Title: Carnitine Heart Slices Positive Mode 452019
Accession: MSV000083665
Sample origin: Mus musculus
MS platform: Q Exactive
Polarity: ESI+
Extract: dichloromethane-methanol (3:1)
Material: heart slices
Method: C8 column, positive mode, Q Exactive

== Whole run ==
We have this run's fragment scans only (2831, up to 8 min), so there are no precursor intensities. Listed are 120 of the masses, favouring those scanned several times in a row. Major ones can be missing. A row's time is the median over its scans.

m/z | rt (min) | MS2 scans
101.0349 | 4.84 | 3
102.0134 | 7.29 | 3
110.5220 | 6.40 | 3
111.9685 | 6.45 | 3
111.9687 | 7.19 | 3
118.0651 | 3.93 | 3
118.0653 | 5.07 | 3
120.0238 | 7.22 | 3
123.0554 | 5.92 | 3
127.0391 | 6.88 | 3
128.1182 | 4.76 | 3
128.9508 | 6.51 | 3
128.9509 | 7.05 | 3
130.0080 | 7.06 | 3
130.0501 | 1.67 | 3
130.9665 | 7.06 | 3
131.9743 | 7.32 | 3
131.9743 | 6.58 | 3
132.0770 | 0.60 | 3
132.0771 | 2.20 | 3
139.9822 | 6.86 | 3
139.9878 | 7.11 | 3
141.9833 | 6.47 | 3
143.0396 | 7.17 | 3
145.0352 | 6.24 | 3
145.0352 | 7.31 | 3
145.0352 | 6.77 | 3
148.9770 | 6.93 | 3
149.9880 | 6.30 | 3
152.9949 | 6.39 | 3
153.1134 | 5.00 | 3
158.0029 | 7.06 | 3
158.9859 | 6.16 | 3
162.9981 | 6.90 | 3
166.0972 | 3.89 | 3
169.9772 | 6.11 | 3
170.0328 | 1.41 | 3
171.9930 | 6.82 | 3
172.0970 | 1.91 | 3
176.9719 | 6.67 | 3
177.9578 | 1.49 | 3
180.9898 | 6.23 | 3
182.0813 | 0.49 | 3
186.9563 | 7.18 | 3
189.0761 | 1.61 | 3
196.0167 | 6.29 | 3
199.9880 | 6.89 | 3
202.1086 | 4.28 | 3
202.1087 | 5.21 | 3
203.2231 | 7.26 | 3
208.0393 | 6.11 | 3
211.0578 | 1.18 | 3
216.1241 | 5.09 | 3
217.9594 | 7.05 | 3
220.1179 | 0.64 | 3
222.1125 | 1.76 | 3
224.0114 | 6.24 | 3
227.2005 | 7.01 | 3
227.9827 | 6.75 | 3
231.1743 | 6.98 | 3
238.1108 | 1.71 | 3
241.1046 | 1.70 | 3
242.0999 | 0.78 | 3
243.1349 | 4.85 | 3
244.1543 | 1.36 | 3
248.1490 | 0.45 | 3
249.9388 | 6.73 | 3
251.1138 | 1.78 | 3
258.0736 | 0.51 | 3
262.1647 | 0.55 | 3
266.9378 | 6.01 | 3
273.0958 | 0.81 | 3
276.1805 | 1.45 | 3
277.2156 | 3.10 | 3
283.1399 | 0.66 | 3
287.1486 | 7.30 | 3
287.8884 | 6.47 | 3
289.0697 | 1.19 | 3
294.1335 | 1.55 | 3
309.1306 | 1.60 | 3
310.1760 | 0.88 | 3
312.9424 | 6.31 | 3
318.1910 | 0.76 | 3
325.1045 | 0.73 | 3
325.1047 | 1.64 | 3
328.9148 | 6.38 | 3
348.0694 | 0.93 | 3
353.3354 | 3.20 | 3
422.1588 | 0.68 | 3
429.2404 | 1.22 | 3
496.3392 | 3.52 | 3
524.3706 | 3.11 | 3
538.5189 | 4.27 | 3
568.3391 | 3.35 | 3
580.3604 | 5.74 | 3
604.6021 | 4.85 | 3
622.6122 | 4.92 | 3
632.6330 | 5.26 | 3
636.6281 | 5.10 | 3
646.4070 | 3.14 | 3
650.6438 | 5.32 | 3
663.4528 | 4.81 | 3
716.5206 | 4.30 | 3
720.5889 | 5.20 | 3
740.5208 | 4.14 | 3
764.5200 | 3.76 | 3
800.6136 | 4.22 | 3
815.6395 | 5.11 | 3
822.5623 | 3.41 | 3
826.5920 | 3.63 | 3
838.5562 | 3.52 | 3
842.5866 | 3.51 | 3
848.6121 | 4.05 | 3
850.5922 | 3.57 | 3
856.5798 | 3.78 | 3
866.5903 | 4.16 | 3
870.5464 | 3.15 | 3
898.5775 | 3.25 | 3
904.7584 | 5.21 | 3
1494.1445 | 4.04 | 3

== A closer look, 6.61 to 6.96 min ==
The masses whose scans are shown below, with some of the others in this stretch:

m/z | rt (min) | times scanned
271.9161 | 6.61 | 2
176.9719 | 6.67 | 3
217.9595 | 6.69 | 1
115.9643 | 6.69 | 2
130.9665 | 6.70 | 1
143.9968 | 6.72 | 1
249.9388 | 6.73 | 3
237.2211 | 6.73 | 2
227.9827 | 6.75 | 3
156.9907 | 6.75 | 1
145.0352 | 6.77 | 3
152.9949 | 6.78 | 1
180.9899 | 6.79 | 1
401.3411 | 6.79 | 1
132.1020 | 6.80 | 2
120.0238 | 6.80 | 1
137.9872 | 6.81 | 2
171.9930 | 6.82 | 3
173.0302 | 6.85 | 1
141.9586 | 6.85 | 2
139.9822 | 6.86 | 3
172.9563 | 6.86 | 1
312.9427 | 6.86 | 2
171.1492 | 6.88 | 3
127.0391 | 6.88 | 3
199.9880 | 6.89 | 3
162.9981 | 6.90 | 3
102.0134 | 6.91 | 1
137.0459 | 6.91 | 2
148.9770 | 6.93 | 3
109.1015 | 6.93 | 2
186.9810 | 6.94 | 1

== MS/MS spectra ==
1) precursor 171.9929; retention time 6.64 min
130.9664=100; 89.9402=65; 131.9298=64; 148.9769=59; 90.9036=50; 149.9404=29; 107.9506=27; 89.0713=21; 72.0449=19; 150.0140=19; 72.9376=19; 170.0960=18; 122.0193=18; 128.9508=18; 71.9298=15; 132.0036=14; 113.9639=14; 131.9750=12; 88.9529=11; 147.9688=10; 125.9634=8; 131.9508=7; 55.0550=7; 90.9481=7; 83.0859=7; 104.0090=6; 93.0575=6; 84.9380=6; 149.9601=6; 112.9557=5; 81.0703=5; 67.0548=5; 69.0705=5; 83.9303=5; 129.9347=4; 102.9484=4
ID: Reads as inorganic or metal-containing ion. Confidence 0.80.

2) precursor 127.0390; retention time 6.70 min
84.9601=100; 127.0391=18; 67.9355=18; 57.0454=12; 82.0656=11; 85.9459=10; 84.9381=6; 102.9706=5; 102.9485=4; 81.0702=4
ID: Best ion formula, uncertain: C6H7O3+. This spectrum alone may not be enough to confirm it. Some main peaks are unassigned, so the spectrum may be mixed.

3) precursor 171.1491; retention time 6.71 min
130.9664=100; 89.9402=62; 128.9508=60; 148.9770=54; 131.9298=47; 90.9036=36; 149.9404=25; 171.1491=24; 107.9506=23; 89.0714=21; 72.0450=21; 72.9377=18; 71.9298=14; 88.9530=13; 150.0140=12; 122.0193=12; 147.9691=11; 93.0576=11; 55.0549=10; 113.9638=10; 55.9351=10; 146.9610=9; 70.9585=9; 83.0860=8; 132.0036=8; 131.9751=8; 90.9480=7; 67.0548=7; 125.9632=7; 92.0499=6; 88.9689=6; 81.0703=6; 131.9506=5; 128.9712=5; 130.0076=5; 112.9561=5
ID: Best ion formula, uncertain: C9H19N2O+. This spectrum alone may not be enough to confirm it. Some main peaks are unassigned, so the spectrum may be mixed.

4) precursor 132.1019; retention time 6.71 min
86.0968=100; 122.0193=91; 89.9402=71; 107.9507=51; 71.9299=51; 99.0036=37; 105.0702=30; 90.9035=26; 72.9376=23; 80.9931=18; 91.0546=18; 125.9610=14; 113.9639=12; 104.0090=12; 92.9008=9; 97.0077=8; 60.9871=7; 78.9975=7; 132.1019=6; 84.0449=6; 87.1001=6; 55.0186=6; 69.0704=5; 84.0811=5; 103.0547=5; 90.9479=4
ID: Ion C6H14NO2+, likely [M+H]+ of C6H13NO2; structure open. Some main peaks are unassigned, so the spectrum may be mixed.

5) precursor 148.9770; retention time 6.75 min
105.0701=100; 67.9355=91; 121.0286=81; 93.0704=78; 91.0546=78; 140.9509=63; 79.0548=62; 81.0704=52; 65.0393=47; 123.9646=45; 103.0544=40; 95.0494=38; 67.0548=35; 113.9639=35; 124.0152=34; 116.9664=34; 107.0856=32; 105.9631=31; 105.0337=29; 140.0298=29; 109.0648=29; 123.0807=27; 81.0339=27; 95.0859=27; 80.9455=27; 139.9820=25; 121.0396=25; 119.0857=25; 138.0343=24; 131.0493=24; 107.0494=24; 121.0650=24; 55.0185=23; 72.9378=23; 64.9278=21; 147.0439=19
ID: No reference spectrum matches. Formula: undetermined.

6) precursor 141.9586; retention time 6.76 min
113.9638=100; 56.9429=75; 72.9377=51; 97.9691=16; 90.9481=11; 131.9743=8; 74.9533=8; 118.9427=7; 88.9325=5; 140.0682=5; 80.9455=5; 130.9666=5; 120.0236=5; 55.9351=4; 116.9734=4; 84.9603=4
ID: Reads as inorganic or metal-containing ion. Confidence 0.80.

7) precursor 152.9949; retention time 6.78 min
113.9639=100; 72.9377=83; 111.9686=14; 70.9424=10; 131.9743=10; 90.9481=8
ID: Reads as inorganic or metal-containing ion. Confidence 0.80.

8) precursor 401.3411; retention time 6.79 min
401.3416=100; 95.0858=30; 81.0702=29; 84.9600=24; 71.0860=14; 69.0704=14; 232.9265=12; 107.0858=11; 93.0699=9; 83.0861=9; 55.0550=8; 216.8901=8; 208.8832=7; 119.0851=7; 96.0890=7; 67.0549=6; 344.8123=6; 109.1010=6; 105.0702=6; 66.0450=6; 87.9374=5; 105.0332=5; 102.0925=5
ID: Ion C27H45O2+, likely [M+H]+ of C27H44O2; structure open. Confidence 0.80.
Peaks: m/z 55.0550 C4H7+; m/z 67.0549 C5H7+; m/z 69.0704 C5H9+; m/z 71.0860 C5H11+; m/z 81.0702 C6H9+; m/z 83.0861 C6H11+; m/z 93.0699 C7H9+; m/z 95.0858 C7H11+; m/z 105.0332 C7H5O+; m/z 105.0702 C8H9+; m/z 107.0858 C8H11+; m/z 109.1010 C8H13+; m/z 119.0851 C9H11+; m/z 401.3416 precursor
Possible structures for C27H44O2 [M+H]+ (probability): 7-Oxocholesterol, CC(C)CCCC(C)C1CCC2C3C(=O)C=C4CC(O)CCC4(C)C3CCC12C 13%; 25-epoxycholesterol, CC(CCC1OC1(C)C)C1CCC2C3CC=C4CC(O)CCC4(C)C3CCC12C 9%; CC(C)CCCC(C)C1CCC2C3C=CC45OC4C(O)CCC5(C)C3CCC12C 7%; CC(C)CCCC(C)C1CCC2C3CC(=O)C4C(=O)CCCC4(C)C3CCC12C 6%; 5alpha-Cholestane-3,6-dione, CC(C)CCCC(C)C1CCC2C3CC(=O)C4CC(=O)CCC4(C)C3CCC12C 3%; not listed 62%

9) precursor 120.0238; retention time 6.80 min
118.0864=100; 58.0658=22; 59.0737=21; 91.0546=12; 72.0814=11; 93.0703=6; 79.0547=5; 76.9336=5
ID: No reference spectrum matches. Formula: undetermined.

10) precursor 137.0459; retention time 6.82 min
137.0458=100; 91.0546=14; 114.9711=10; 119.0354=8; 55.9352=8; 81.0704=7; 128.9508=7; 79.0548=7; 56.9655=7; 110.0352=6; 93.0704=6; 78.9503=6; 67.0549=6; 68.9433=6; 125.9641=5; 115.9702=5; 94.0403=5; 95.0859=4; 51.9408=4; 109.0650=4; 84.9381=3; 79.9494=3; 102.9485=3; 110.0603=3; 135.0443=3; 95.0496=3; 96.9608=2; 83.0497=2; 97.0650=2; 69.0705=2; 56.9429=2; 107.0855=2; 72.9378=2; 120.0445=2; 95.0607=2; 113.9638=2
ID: Best ion formula, uncertain: C5H5N4O+. This scan alone may not settle the call.

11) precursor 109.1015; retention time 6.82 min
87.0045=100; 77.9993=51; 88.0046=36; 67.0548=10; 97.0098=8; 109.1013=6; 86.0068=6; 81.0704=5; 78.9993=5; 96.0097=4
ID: Best ion formula, uncertain: C8H13+. Possibly formed in the source. Some main peaks are unassigned, so the spectrum may be mixed.

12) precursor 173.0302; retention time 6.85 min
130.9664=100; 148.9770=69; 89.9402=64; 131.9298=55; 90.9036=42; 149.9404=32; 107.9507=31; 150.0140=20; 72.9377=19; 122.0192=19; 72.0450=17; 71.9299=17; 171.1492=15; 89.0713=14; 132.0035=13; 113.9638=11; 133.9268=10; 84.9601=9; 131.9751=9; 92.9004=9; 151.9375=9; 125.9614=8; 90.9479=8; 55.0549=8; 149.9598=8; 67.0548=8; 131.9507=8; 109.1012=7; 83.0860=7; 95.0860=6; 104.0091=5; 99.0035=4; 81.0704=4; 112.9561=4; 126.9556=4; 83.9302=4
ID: Reads as inorganic or metal-containing ion. Confidence 0.80.

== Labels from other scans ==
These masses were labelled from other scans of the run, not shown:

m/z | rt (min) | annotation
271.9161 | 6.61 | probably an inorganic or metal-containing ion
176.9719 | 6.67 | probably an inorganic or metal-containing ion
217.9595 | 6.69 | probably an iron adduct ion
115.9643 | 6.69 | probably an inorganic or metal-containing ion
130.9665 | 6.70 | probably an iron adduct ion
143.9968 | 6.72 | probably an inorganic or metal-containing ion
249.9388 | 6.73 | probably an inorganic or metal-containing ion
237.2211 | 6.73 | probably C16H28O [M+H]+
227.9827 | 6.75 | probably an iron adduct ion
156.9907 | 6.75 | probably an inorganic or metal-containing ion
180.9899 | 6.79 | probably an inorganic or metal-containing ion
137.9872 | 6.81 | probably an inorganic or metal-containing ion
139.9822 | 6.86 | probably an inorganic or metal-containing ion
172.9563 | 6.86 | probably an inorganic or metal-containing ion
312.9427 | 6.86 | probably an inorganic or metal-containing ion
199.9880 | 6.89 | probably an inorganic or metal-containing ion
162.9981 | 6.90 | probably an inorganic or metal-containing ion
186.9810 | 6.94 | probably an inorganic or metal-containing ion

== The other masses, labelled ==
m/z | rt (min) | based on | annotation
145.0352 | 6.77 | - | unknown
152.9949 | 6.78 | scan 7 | probably an inorganic or metal-containing ion
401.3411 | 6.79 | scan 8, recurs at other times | probably C27H44O2 [M+H]+ (perhaps background, or a peak's tail)
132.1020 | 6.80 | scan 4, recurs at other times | probably C6H13NO2 [M+H]+ (the spectrum may be mixed) (perhaps background, or a peak's tail)
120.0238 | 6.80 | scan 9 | unknown
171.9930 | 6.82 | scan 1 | probably an inorganic or metal-containing ion
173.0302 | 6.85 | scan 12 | probably an inorganic or metal-containing ion
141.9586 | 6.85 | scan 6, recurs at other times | probably an inorganic or metal-containing ion (perhaps background, or a peak's tail)
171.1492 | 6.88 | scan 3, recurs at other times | tentatively C9H19N2O+ (the spectrum may be mixed) (perhaps background, or a peak's tail)
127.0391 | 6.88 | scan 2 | tentatively C6H7O3+ (the spectrum may be mixed)
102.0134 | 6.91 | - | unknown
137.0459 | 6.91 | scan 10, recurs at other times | tentatively C5H5N4O+ (perhaps background, or a peak's tail)
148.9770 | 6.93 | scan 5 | unknown
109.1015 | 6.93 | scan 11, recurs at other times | tentatively C8H13+ (the spectrum may be mixed) (perhaps background, or a peak's tail)